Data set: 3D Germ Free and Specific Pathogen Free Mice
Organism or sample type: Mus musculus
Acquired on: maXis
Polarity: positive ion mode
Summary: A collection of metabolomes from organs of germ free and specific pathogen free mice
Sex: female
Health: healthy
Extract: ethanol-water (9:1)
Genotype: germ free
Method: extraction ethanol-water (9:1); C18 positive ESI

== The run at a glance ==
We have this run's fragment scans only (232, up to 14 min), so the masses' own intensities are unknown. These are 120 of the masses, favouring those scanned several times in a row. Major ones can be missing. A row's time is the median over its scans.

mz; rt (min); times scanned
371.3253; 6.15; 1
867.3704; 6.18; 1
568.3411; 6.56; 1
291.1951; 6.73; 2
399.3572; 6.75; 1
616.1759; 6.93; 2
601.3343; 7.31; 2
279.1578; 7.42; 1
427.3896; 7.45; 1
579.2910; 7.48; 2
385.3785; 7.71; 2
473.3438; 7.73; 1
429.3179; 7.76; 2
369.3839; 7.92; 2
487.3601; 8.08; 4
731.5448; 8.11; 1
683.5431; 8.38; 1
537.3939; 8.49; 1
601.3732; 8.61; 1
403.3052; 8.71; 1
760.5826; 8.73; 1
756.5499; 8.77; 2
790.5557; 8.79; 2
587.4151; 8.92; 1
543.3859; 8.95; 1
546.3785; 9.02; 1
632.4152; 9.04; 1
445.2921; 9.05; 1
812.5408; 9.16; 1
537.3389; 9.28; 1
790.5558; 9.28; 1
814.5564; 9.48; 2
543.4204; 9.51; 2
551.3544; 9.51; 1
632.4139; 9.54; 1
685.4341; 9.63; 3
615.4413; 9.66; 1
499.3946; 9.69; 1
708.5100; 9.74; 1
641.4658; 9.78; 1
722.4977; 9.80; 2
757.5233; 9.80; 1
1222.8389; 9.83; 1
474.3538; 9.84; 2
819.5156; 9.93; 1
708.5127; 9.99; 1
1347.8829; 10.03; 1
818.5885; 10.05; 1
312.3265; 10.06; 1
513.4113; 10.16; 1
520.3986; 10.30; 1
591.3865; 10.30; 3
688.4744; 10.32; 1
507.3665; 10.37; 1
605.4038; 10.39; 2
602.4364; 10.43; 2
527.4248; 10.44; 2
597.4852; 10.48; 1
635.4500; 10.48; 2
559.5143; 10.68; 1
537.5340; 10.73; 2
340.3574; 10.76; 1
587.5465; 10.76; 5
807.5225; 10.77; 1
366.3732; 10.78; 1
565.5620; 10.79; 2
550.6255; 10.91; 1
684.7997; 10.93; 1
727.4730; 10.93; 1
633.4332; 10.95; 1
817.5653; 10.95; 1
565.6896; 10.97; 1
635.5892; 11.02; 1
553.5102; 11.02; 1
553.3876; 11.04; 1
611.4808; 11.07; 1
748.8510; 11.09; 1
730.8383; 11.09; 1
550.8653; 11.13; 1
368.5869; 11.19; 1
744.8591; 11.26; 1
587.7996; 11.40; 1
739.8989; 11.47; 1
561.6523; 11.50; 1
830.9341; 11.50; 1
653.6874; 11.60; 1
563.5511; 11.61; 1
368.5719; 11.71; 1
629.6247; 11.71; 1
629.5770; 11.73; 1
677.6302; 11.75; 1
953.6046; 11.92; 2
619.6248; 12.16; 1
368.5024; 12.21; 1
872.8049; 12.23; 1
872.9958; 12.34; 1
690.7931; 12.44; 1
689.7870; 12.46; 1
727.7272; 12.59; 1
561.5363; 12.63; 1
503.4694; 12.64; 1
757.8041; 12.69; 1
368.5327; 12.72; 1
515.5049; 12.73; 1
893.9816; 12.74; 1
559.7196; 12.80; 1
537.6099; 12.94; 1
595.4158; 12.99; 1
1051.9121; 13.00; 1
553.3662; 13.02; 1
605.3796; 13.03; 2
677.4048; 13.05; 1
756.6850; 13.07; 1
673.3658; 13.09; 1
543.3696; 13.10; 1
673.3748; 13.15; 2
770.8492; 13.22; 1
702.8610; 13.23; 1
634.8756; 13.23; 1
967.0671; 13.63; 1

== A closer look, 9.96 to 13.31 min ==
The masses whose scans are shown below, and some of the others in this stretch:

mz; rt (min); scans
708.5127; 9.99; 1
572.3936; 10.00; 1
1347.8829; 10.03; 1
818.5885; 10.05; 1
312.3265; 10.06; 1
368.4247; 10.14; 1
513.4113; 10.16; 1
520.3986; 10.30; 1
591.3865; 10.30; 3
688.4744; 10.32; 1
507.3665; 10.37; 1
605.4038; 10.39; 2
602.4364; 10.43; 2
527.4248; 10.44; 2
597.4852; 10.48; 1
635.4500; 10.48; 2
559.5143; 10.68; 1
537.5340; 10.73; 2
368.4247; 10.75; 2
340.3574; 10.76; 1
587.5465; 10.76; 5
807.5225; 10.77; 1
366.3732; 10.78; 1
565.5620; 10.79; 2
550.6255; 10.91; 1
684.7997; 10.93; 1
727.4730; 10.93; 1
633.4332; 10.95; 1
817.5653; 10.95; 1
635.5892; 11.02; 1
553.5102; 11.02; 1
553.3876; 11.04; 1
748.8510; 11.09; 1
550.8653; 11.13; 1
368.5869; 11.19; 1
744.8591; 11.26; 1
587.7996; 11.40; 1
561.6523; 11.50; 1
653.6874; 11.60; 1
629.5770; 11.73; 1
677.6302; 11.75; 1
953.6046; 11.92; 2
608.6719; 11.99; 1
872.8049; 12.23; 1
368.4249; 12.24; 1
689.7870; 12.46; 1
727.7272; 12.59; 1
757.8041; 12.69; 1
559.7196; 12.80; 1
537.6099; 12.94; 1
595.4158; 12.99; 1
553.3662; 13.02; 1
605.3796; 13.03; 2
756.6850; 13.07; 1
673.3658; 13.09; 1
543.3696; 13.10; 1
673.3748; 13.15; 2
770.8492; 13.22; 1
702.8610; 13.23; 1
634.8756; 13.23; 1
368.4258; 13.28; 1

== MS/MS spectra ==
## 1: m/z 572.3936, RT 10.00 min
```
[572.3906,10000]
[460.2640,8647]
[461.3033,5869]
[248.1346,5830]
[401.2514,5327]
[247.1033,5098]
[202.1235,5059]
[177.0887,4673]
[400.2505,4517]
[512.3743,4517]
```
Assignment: Precursor loses C2H4O2 to 512.3743.

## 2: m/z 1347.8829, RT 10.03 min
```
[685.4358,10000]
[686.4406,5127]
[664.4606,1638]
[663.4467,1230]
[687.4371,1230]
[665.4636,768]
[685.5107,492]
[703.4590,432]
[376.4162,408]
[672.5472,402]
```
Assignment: Best ion formula, uncertain: C84H126NaO8P2+. Another ion of the same compound would help confirm this. Much of the strong signal is not assigned to this ion.

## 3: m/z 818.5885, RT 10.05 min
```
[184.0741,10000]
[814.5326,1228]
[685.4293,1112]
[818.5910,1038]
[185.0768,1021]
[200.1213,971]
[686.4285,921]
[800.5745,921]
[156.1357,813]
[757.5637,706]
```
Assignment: Probably PC 36:2;O2, C44H84NO10P, as [M+H]+.
Fragment ions: 818.5910 C44H85NO10P+ (precursor); 184.0741 C5H15NO4P+

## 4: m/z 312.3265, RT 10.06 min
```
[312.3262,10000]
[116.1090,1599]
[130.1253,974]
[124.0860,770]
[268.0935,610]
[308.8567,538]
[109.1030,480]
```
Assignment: Best ion formula, uncertain: C20H42NO+. A better scan would help confirm this.

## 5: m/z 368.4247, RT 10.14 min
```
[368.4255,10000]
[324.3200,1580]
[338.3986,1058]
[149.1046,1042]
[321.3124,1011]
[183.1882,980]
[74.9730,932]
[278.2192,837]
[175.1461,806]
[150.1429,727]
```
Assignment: Best ion formula, uncertain: C25H54N+.

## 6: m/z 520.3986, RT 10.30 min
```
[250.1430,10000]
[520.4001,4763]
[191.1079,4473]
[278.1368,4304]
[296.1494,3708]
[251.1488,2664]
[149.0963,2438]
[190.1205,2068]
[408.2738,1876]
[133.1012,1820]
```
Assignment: Best ion formula, uncertain: C31H54NO5+. A better scan would help confirm this.
Fragment ions: 520.4001 C31H54NO5+ (precursor); 408.2738 C23H38NO5+; 296.1494 C15H22NO5+; 250.1430 C14H20NO3+; 149.0963 C10H13O+; 133.1012 C10H13+

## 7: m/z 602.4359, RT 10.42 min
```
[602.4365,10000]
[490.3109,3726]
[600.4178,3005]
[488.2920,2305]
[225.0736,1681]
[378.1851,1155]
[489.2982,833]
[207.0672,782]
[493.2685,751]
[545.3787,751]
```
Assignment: Best ion formula, uncertain: C34H61NNaO6+. A better scan would help confirm this.

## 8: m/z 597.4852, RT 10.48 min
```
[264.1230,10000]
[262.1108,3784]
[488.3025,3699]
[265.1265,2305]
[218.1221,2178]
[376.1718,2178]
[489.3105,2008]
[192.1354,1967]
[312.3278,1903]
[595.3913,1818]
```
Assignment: Best ion formula, uncertain: C34H65N2O6+. Another ion of the same compound would help confirm this. Much of the strong signal is not assigned to this ion.

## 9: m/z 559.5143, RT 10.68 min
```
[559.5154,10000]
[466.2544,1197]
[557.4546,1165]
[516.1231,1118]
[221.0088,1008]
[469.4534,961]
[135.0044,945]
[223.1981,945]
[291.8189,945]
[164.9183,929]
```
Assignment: Best ion formula, uncertain: C34H68N2NaO2+. Another ion of the same compound would help confirm this.

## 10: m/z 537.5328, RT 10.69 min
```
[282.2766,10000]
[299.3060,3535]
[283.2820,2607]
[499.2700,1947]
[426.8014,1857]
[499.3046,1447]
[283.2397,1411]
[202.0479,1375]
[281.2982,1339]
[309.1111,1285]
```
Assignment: Best ion formula, uncertain: C34H69N2O2+. A better scan would help confirm this. Much of the strong signal is not assigned to this ion.

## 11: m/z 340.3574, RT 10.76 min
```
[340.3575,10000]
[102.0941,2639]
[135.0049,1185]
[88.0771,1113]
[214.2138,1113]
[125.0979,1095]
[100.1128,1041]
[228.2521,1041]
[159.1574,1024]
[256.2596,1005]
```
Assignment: Best ion formula, uncertain: C22H46NO+. This spectrum alone may not be enough to confirm it.

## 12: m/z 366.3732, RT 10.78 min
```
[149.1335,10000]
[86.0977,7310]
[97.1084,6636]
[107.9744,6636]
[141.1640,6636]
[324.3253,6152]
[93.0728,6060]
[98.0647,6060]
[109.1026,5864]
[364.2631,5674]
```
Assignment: Best ion formula, uncertain: C24H48NO+. A better scan would help confirm this. Much of the strong signal is not assigned to this ion.

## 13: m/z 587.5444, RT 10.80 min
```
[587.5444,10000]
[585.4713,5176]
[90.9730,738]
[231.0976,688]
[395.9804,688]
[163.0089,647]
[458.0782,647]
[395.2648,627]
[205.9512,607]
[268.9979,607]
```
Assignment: Best ion formula, uncertain: C36H72N2NaO2+. Another ion of the same compound would help confirm this.

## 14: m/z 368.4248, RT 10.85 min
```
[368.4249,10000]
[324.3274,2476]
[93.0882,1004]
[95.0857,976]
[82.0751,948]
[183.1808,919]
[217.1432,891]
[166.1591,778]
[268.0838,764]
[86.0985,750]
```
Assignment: Best ion formula, uncertain: C25H54N+.

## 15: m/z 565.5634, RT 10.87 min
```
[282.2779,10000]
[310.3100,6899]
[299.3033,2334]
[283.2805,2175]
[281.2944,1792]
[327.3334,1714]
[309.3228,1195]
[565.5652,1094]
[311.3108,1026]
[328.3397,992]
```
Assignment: Tentatively N-[2-(hexadecanoylamino)ethyl]octadecanamide, CCCCCCCCCCCCCCCCCC(=O)NCCNC(=O)CCCCCCCCCCCCCCC or a related isomer (C36H72N2O2, [M+H]+). A better scan would help confirm this.
Fragment ions: 565.5652 C36H73N2O2+ (precursor); 310.3100 C20H40NO+; 282.2779 C18H36NO+; 281.2944 C18H37N2+

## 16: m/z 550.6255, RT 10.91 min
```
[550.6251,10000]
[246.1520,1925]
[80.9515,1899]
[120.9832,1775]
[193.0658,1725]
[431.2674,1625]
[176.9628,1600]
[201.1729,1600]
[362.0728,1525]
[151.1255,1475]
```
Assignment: Best ion formula, uncertain: C38H80N+. A better scan would help confirm this. Much of the strong signal is not assigned to this ion.

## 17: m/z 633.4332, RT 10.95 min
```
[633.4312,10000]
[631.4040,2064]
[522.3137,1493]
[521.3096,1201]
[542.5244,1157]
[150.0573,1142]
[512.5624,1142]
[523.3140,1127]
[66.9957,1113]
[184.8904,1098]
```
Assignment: Best ion formula, uncertain: C35H62NaO8+. A better scan would help confirm this.

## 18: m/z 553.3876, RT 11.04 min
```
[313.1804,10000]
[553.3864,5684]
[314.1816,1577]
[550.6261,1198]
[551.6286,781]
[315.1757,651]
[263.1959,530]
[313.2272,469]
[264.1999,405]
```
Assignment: Tentatively vitamin e succinate, Cc1c(C)c2c(c(C)c1OC(=O)CCC(=O)O)CCC(C)(CCCC(C)CCCC(C)CCCC(C)C)O2 or a related isomer (C33H54O5, [M+Na]+). A better scan would help confirm this.
Fragment ions: 553.3864 C33H54NaO5+ (precursor); 313.1804 C20H25O3+

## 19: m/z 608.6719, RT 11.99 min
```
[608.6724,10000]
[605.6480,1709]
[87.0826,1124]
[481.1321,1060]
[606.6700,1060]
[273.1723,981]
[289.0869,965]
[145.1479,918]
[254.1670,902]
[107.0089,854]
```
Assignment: Best ion formula, uncertain: C41H86NO+. A better scan would help confirm this.

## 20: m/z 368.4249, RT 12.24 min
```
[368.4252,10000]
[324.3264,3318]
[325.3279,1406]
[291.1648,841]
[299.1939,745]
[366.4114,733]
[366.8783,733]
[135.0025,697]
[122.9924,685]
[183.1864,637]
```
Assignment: Best ion formula, uncertain: C25H54N+. A better scan would help confirm this.

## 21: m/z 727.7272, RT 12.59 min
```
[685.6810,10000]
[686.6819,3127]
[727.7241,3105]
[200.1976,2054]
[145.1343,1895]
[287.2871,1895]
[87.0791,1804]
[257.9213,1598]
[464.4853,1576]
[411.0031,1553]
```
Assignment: Precursor loses C3H6 to 685.6810. Small ions: 145.1343 C7H17N2O+.

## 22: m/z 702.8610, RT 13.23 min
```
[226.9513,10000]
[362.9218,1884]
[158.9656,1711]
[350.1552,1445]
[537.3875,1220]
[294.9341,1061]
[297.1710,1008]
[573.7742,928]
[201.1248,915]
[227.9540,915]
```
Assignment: Likely salt cluster ion. A better scan would help confirm this.

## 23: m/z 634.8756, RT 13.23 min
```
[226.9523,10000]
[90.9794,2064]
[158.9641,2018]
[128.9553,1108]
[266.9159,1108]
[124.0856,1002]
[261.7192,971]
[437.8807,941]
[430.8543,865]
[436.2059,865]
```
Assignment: Likely salt cluster ion.

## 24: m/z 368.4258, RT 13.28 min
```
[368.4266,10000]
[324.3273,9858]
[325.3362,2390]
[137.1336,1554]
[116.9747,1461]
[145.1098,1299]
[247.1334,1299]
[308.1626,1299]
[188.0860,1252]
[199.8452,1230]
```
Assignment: Best ion formula, uncertain: C25H54N+. A better scan would help confirm this. Much of the strong signal is not assigned to this ion.

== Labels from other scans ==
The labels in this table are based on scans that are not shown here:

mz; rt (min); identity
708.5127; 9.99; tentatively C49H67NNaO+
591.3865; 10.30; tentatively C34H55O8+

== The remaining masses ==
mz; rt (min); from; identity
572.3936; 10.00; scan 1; unassigned
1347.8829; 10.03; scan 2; tentatively C84H126NaO8P2+ (the spectrum may be mixed)
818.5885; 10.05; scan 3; likely PC 36:2;O2, C44H84NO10P [M+H]+
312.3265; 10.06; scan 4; tentatively C20H42NO+
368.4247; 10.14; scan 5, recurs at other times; tentatively C25H54N+ (perhaps background, or a peak's tail)
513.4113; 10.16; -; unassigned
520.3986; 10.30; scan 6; tentatively C31H54NO5+
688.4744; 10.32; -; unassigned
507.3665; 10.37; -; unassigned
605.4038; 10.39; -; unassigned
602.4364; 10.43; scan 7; tentatively C34H61NNaO6+
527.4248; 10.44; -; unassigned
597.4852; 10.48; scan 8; tentatively C34H65N2O6+ (the spectrum may be mixed)
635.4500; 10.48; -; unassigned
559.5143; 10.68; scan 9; tentatively C34H68N2NaO2+
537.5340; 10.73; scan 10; tentatively C34H69N2O2+ (the spectrum may be mixed)
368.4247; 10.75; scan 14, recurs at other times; tentatively C25H54N+ (perhaps background, or a peak's tail)
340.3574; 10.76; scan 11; tentatively C22H46NO+
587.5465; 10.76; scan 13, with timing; probably [M+Na]+ of the molecule that gives 565.5620 (tentatively N-[2-(hexadecanoylamino)ethyl]octadecanamide or an isomer), usually a lab contaminant
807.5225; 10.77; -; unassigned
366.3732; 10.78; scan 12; tentatively C24H48NO+ (the spectrum may be mixed)
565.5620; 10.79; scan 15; tentatively N-[2-(hexadecanoylamino)ethyl]octadecanamide or an isomer, C36H72N2O2 [M+H]+, usually a lab contaminant
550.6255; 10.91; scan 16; tentatively C38H80N+ (the spectrum may be mixed)
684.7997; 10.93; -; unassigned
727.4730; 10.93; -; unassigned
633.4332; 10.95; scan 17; tentatively C35H62NaO8+
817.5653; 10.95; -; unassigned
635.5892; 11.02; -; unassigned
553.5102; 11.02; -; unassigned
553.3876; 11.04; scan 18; tentatively vitamin e succinate or an isomer, C33H54O5 [M+Na]+
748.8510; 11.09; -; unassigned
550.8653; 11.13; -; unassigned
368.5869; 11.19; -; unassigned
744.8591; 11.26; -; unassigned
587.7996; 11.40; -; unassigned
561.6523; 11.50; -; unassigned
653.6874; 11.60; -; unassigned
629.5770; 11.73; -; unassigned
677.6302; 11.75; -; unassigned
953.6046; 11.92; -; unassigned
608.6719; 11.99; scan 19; tentatively C41H86NO+
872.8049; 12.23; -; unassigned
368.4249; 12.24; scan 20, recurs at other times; tentatively C25H54N+ (perhaps background, or a peak's tail)
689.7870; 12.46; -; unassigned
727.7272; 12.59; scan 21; unassigned
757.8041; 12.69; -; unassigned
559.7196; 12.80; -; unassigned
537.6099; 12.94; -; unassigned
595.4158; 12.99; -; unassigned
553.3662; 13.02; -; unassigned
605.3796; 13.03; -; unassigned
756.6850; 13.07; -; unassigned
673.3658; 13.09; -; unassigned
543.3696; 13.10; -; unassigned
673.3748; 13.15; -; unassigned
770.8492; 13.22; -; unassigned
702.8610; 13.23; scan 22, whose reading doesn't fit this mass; unassigned
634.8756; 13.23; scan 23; probably a salt cluster ion
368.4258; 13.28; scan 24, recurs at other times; tentatively C25H54N+ (the spectrum may be mixed) (perhaps background, or a peak's tail)

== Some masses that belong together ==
- At 10.79 min, 2 masses probably come from one molecule, tentatively N-[2-(hexadecanoylamino)ethyl]octadecanamide or an isomer (C36H72N2O2), usually a lab contaminant: 565.5620 [M+H]+ and 587.5465 [M+Na]+.